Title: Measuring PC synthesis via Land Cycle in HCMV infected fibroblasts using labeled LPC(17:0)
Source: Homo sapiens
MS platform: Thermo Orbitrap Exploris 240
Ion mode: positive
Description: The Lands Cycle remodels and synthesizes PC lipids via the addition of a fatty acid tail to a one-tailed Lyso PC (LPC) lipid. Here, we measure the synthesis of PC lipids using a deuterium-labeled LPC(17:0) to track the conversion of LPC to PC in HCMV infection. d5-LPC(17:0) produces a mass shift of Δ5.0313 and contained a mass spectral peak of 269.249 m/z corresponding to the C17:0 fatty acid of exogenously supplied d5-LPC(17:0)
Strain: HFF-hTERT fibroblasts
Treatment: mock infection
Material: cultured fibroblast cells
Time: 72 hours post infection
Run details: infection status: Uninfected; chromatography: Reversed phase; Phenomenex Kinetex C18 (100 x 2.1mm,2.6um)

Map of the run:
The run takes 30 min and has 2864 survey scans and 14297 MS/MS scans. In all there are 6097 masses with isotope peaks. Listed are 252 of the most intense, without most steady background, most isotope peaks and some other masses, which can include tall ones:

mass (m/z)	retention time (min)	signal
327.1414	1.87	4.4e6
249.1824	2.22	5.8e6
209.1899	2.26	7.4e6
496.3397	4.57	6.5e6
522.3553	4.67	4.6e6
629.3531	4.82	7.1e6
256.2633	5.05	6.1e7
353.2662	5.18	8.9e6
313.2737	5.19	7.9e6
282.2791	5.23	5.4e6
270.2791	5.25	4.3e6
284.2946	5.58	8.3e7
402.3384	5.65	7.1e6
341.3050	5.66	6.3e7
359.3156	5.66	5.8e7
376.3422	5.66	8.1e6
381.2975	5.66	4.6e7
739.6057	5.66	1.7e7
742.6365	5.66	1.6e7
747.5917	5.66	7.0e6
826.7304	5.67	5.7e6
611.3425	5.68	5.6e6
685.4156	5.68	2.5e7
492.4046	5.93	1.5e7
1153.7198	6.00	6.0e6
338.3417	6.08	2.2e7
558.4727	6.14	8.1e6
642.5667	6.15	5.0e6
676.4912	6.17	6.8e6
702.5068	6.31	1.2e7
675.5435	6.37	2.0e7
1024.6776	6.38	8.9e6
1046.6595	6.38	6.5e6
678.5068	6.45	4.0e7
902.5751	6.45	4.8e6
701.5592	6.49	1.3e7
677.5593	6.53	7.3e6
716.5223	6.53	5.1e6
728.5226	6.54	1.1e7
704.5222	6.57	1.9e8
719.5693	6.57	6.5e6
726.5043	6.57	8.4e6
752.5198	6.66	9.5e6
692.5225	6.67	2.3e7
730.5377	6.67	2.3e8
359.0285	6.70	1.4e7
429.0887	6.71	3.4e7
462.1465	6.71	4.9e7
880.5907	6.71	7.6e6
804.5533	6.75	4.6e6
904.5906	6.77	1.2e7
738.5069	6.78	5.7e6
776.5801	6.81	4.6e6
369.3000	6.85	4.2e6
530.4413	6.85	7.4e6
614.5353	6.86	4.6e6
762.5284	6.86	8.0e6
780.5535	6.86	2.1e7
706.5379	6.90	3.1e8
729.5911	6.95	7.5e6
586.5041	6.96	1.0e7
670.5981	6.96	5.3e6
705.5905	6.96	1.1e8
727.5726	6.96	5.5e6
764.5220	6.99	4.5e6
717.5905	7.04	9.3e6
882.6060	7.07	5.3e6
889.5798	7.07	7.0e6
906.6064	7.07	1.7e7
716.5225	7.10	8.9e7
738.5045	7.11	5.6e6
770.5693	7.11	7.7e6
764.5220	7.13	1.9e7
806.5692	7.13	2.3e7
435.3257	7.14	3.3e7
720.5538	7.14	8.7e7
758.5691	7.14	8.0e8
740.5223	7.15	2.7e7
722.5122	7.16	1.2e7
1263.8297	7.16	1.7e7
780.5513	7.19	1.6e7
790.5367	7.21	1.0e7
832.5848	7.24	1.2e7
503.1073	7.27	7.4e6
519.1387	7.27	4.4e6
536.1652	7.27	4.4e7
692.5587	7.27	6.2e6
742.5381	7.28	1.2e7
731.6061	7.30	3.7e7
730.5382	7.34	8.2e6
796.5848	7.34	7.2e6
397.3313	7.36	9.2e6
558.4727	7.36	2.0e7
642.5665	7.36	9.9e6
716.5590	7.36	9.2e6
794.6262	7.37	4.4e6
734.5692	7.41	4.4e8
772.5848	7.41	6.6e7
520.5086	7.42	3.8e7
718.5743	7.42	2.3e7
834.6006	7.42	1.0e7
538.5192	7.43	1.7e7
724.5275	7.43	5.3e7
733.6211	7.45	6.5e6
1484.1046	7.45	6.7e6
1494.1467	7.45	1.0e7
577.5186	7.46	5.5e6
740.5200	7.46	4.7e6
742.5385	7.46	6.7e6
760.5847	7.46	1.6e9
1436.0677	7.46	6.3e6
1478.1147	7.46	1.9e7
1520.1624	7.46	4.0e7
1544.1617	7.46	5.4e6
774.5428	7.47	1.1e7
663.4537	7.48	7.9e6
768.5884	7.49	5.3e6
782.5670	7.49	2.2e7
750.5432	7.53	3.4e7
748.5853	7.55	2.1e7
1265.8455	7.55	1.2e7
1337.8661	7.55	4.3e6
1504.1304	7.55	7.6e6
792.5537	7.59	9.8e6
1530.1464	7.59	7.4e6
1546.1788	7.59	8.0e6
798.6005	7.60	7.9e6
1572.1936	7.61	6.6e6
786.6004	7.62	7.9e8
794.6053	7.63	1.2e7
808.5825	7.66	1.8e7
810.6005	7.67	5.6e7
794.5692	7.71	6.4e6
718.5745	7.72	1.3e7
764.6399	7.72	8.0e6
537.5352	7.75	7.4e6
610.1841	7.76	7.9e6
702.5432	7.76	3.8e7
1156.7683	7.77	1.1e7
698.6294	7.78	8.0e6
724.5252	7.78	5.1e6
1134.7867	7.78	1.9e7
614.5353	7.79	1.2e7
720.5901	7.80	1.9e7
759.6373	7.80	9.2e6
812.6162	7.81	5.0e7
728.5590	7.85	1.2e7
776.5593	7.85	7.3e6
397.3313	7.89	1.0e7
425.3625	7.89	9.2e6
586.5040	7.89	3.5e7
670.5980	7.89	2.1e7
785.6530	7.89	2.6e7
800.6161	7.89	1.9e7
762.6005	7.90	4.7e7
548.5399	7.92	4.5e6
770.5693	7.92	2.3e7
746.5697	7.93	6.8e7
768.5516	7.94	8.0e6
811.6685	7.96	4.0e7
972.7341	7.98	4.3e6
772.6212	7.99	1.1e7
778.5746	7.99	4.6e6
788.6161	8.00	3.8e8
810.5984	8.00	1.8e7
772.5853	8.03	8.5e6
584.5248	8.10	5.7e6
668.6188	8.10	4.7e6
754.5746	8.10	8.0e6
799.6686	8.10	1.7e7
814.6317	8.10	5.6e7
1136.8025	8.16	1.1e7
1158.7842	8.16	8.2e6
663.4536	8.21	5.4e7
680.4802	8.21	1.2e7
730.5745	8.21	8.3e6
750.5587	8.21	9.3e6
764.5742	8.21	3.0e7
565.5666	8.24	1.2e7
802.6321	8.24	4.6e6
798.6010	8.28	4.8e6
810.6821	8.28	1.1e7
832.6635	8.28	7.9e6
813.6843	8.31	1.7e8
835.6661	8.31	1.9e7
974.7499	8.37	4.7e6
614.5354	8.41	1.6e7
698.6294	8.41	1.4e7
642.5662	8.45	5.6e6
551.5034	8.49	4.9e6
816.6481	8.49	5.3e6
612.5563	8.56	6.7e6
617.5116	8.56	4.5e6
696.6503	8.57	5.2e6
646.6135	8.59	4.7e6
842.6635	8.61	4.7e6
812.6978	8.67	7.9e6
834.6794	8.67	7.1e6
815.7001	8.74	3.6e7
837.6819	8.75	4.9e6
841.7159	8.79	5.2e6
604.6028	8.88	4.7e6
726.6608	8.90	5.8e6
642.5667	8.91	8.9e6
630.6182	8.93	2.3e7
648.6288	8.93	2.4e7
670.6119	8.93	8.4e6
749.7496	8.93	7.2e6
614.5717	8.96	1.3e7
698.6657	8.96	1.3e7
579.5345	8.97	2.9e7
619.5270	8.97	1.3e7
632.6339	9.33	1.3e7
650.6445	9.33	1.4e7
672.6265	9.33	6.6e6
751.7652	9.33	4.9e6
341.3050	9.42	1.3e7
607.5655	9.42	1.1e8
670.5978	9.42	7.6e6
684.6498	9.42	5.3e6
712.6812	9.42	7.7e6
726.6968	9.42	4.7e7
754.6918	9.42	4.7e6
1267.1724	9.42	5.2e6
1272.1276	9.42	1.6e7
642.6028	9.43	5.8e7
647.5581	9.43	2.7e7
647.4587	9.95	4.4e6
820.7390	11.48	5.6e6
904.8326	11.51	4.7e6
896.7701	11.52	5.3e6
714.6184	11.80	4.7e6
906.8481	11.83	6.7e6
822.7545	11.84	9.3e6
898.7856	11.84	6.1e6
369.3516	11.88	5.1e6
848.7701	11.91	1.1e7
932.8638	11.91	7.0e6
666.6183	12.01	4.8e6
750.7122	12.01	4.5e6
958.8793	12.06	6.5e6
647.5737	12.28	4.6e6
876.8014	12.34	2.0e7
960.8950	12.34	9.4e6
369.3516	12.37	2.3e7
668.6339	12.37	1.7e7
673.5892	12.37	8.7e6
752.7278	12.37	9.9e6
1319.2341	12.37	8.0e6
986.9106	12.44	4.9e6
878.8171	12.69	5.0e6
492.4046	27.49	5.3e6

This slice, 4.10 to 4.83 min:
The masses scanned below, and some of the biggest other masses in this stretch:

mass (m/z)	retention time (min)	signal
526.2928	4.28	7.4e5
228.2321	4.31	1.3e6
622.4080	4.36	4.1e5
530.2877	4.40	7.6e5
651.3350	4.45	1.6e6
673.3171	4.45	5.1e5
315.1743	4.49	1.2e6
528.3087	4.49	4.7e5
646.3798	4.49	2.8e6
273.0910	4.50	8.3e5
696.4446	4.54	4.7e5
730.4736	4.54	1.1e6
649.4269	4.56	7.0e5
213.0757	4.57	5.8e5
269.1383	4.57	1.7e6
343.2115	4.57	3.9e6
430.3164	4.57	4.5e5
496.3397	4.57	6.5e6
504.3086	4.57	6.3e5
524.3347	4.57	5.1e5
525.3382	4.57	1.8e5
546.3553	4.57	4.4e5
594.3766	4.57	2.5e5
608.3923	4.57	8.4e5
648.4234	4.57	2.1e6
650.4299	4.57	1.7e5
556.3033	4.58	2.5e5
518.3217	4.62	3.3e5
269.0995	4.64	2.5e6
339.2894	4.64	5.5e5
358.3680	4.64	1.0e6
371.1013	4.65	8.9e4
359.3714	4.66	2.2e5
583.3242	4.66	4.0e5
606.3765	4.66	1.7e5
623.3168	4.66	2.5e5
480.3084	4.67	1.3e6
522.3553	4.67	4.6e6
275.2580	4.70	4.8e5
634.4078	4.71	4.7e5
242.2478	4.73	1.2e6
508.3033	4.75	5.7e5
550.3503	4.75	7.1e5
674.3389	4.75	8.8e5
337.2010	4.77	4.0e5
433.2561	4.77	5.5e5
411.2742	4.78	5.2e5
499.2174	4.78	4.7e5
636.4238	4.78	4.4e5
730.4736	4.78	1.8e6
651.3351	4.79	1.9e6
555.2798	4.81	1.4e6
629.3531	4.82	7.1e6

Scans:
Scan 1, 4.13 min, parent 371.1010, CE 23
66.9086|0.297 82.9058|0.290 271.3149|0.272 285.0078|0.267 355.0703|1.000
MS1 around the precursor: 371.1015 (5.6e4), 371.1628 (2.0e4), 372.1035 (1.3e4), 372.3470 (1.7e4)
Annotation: Likely siloxane background ion. This scan alone may not settle the call. Estimated probability 0.93.

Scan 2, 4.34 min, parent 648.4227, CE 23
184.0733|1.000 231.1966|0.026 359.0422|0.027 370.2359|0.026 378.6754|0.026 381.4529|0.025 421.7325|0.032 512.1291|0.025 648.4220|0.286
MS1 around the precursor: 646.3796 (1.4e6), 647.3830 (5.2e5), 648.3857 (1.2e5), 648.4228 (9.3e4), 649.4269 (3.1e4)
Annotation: Best ion formula, uncertain: C33H63NO9P+. Estimated probability 0.57. The spectrum may be mixed.
Peak formulas, by exact mass:
- 184.0733: C5H15NO4P+
- 648.4220: precursor

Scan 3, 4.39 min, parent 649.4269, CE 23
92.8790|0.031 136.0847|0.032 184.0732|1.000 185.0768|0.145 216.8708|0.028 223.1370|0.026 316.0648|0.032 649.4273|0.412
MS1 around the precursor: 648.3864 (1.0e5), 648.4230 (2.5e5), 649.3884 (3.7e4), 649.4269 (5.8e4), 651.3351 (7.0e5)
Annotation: Probably PS 27:0, C33H64NO10P, as [M+H-H2O]+. What was isolated is the M+1 isotope of that ion. Estimated probability 0.77.

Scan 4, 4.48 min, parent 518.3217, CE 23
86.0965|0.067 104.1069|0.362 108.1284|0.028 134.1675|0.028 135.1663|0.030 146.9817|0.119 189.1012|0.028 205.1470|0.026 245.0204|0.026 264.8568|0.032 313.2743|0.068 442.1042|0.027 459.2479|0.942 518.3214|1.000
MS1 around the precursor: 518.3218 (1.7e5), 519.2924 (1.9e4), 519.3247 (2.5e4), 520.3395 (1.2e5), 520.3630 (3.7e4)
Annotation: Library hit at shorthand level: LPC 16:0 | C24H50NO7P | [M+Na]+.
Peak formulas, by exact mass:
- 86.0965: C5H12N+
- 104.1069: C5H14NO+
- 146.9817: C2H5NaO4P+
- 313.2743: C19H37O3+
- 459.2479: C21H41NaO7P+ (loss of C3H9N)
- 518.3214: precursor

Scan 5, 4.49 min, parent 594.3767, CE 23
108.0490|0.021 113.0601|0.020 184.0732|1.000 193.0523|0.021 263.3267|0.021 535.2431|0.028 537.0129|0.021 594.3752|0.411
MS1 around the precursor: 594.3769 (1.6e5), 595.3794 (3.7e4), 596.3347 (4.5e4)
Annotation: Tentatively the lipid PC 21:1;O (C29H56NO9P, [M+H]+). Estimated probability 0.57.
Peak formulas, by exact mass:
- 184.0732: C5H15NO4P+
- 594.3752: precursor

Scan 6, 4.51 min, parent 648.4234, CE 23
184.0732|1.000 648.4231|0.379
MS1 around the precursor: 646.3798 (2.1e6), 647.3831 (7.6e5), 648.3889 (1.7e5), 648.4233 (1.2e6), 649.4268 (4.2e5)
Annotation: C33H63NO9P+; most likely C33H64NO10P as [M+H-H2O]+. No structure assigned. This scan alone may not settle the call. Estimated probability 0.77.
Peak formulas, by exact mass:
- 184.0732: C5H15NO4P+
- 648.4231: precursor

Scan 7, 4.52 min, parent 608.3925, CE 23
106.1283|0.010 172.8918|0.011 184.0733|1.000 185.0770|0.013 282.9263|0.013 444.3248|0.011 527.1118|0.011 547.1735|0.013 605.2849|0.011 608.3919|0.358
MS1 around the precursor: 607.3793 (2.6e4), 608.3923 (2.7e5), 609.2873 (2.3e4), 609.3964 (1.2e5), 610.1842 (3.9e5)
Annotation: Tentatively the lipid PC 22:1;O (C30H59NO9P, [M]+). Estimated probability 0.54.
Peak formulas, by exact mass:
- 184.0733: C5H15NO4P+
- 608.3919: precursor

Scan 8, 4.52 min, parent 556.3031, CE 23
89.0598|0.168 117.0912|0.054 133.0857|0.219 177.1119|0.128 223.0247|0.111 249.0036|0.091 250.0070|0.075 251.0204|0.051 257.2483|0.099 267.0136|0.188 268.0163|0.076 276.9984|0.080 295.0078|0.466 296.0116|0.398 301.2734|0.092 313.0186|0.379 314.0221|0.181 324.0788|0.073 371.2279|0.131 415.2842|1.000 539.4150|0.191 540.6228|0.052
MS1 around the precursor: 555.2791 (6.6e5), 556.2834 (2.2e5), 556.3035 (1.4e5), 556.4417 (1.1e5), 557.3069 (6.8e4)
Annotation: Best ion formula, uncertain: C28H47NO8P+. The spectrum may be mixed.

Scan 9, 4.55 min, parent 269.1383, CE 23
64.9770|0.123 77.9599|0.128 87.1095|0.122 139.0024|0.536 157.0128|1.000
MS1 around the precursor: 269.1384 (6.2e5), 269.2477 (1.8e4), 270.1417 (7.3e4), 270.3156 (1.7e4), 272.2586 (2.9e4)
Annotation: Best ion formula, uncertain: C14H21O5+. Estimated probability 0.62. Class: Furans.
Peak formulas, by exact mass:
- 157.0128: C6H5O5+ (loss of C8H16)

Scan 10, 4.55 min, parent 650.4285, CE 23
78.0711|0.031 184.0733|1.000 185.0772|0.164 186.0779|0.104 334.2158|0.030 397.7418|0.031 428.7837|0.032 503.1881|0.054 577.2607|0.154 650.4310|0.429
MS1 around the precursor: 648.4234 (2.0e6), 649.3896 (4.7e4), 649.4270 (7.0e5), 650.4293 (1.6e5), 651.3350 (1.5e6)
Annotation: Tentatively the lipid PS 27:0 (C33H64NO10P, [M+H-H2O]+). What was isolated is the M+2 isotope of that ion. Estimated probability 0.58.

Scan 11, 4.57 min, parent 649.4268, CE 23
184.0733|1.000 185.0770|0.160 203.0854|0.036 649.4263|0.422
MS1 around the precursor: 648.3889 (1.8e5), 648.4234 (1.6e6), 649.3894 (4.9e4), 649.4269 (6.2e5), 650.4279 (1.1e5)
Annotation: Probably PS 27:0, C33H64NO10P, as [M+H-H2O]+. What was isolated is the M+1 isotope of that ion. Estimated probability 0.76.

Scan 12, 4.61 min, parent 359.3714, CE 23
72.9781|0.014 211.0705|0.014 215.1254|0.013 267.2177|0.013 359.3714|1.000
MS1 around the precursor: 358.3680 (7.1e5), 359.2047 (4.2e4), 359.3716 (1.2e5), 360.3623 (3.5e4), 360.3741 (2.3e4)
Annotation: Best ion formula, uncertain: C22H48NO2+. What was isolated is the M+1 isotope of that ion.

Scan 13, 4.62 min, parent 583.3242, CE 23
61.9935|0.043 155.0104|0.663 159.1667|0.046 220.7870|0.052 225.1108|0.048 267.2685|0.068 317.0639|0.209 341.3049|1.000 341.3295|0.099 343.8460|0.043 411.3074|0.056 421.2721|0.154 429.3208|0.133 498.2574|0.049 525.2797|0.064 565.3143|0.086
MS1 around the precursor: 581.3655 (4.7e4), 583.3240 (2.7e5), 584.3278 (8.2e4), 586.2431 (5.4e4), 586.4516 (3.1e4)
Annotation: Probably LPI 18:0, C27H53O12P, as [M+H-H2O]+. Estimated probability 0.76.
Peak formulas, by exact mass:
- 155.0104: C3H8O5P+
- 267.2685: C18H35O+
- 317.0639: C9H18O10P+
- 341.3049: C21H41O3+
- 421.2721: C21H42O6P+ (loss of C6H10O5)
- 429.3208: C24H45O6+ (loss of C3H7O5P)
- 565.3143: C27H50O10P+ (loss of H2O)

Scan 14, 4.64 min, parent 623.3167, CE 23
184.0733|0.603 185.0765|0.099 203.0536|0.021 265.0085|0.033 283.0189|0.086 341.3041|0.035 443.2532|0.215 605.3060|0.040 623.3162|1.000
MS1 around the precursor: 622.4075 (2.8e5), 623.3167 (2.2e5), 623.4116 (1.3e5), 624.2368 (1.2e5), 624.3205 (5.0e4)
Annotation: Losses from the precursor: C6H12O6 to 443.2532. Tentative formulas, best first: C31H47N2O11+ 0.26. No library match.

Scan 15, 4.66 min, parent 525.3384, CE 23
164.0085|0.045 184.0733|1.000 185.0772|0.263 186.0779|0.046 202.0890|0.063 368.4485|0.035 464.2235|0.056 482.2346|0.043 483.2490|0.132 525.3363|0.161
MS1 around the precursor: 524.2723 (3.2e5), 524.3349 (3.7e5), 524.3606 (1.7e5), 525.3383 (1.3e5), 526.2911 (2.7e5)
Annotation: Best ion formula, uncertain: C25H51NO8P+. What was isolated is the M+1 isotope of that ion. Estimated probability 0.81.

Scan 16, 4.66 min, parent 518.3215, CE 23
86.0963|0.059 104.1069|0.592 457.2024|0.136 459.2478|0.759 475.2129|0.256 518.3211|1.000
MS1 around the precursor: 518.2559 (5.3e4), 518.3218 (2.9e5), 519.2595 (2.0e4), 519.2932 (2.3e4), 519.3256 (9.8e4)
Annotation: Lipid LPC 16:0 (C24H50NO7P, [M+Na]+); chains and positions are not fixed. Estimated probability 0.90.
Peak formulas, by exact mass:
- 86.0963: C5H12N+
- 104.1069: C5H14NO+
- 459.2478: C21H41NaO7P+ (loss of C3H9N)
- 518.3211: precursor

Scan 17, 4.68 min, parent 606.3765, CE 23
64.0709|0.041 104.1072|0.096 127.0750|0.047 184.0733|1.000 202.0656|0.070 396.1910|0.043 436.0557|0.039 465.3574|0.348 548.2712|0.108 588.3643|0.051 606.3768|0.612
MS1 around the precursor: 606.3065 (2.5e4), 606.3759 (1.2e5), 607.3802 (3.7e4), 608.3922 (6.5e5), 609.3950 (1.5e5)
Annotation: Best ion formula, uncertain: C30H57NO9P+. Estimated probability 0.86. Class: Glycerophospholipids.
Peak formulas, by exact mass:
- 104.1072: C5H14NO+
- 127.0750: C7H11O2+
- 184.0733: C5H15NO4P+
- 202.0656: C15H8N+
- 465.3574: C28H49O5+ (loss of C2H8NO4P)
- 588.3643: C30H55NO8P+ (loss of H2O)
- 606.3768: precursor

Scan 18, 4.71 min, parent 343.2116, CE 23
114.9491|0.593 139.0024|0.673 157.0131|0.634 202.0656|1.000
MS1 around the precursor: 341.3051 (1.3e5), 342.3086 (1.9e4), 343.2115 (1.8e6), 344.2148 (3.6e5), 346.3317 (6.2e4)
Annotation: Best ion formula, uncertain: C18H31O6+.

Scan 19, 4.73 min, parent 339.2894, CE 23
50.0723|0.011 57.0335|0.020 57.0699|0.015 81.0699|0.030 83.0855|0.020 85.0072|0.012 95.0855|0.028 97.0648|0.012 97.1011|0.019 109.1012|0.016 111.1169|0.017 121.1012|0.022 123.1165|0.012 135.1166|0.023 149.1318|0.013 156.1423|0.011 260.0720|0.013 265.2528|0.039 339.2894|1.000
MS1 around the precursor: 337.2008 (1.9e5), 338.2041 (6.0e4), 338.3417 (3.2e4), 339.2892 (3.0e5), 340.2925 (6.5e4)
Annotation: Composition C21H39O3+; not identified further. Estimated probability 0.99. Class: Glycerolipids.
Peak formulas, by exact mass:
- 57.0335: C3H5O+
- 57.0699: C4H9+
- 81.0699: C6H9+
- 83.0855: C6H11+
- 95.0855: C7H11+
- 97.0648: C6H9O+
- 97.1011: C7H13+
- 109.1012: C8H13+
- 111.1169: C8H15+
- 121.1012: C9H13+
- 123.1165: C9H15+
- 135.1166: C10H15+
- 149.1318: C11H17+ (loss of C10H22O3)
- 265.2528: C18H33O+ (loss of C3H6O2)
- 339.2894: precursor

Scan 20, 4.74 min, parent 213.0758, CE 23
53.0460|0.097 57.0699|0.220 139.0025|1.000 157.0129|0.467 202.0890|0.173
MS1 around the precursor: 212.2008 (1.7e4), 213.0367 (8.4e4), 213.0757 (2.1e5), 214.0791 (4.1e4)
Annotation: C10H13O5+; most likely C10H12O5 as [M+H]+. No structure assigned. Estimated probability 0.98. Class: Furans.
Chance of each structure for C10H12O5 [M+H]+:
- 2-butoxycarbonylfuran-3-carboxylic acid, CCCCOC(=O)c1occc1C(=O)O, p=0.08
- 3-butoxycarbonylfuran-2-carboxylic acid, CCCCOC(=O)c1ccoc1C(=O)O, p=0.03
- something else, p=0.89
Peak formulas, by exact mass:
- 57.0699: C4H9+ (loss of C6H4O5)
- 157.0129: C6H5O5+ (loss of C4H8)

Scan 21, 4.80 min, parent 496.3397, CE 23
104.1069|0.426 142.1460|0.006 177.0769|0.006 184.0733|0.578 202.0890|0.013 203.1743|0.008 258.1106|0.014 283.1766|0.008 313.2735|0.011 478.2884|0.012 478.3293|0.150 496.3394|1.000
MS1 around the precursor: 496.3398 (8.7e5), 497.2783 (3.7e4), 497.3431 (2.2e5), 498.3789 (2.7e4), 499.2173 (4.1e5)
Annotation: This mass peaks at the same time as that of scan 4, and together they fit one molecule, C24H50NO7P, as [M+Na]+ there and [M+H]+ here. [M+H]+ of LPC 16:0, C24H50NO7P (rule-based lipid annotation).
Peak formulas, by exact mass:
- 104.1069: C5H14NO+
- 184.0733: C5H15NO4P+
- 478.3293: C24H49NO6P+ (loss of H2O)
- 496.3394: precursor

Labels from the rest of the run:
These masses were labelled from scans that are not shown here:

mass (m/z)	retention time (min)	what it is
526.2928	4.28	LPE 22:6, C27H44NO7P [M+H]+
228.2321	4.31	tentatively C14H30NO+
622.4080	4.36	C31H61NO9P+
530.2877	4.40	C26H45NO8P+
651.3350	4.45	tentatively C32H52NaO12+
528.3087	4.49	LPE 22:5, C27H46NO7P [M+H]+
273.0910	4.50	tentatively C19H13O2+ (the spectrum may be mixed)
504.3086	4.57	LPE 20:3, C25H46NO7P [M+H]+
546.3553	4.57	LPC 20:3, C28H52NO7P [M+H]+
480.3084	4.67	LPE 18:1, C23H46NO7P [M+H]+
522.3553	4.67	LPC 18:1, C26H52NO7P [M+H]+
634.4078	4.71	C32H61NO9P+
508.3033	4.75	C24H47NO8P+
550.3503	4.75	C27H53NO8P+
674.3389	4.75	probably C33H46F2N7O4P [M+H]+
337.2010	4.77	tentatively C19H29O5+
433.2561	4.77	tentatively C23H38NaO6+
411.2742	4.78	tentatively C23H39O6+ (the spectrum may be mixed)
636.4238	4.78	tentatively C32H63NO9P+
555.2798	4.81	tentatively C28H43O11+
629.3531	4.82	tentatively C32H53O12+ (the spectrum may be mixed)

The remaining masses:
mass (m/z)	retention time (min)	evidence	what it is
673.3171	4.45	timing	probably [M+2Na-H]+ of the molecule that gives 651.3350 (tentatively C32H52O12)
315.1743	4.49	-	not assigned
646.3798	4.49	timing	probably [M+NH4]+ of the molecule that gives 651.3350 (tentatively C32H52O12)
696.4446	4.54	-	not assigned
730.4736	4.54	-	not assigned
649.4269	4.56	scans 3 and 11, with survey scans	probably an isotope peak of 648.4234
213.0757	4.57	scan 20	probably C10H12O5 [M+H]+
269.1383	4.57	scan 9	tentatively C14H21O5+
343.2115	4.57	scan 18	tentatively C18H31O6+
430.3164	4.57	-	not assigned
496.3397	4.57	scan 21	LPC 16:0, C24H50NO7P [M+H]+
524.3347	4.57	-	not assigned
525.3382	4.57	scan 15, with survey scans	probably an isotope peak of 524.3347
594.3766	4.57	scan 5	tentatively PC 21:1;O, C29H56NO9P [M+H]+
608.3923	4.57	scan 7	tentatively PC 22:1;O, C30H59NO9P [M]+
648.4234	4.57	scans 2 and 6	probably C33H64NO10P [M+H-H2O]+
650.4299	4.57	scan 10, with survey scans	probably an isotope peak of 648.4234
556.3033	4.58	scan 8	tentatively C28H47NO8P+ (the spectrum may be mixed)
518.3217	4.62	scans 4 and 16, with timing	probably [M+Na]+ of the molecule that gives 496.3397 (LPC 16:0)
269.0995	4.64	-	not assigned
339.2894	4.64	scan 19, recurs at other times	C21H39O3+ (perhaps background, or a peak's tail)
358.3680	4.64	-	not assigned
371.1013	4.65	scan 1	probably a siloxane background ion
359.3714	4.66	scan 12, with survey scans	probably an isotope peak of 358.3680
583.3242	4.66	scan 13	likely LPI 18:0, C27H53O12P [M+H-H2O]+
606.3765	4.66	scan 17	tentatively C30H57NO9P+
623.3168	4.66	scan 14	not assigned
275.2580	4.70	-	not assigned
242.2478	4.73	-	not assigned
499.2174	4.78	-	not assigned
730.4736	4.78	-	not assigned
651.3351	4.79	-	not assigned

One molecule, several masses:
- At 4.45 min, 3 masses probably come from one molecule, C32H52O12: 651.3350 [M+Na]+, 646.3798 [M+NH4]+ and 673.3171 [M+2Na-H]+.
- At 4.57 min, 2 masses probably come from one molecule, LPC 16:0 (C24H50NO7P): 496.3397 [M+H]+ and 518.3217 [M+Na]+.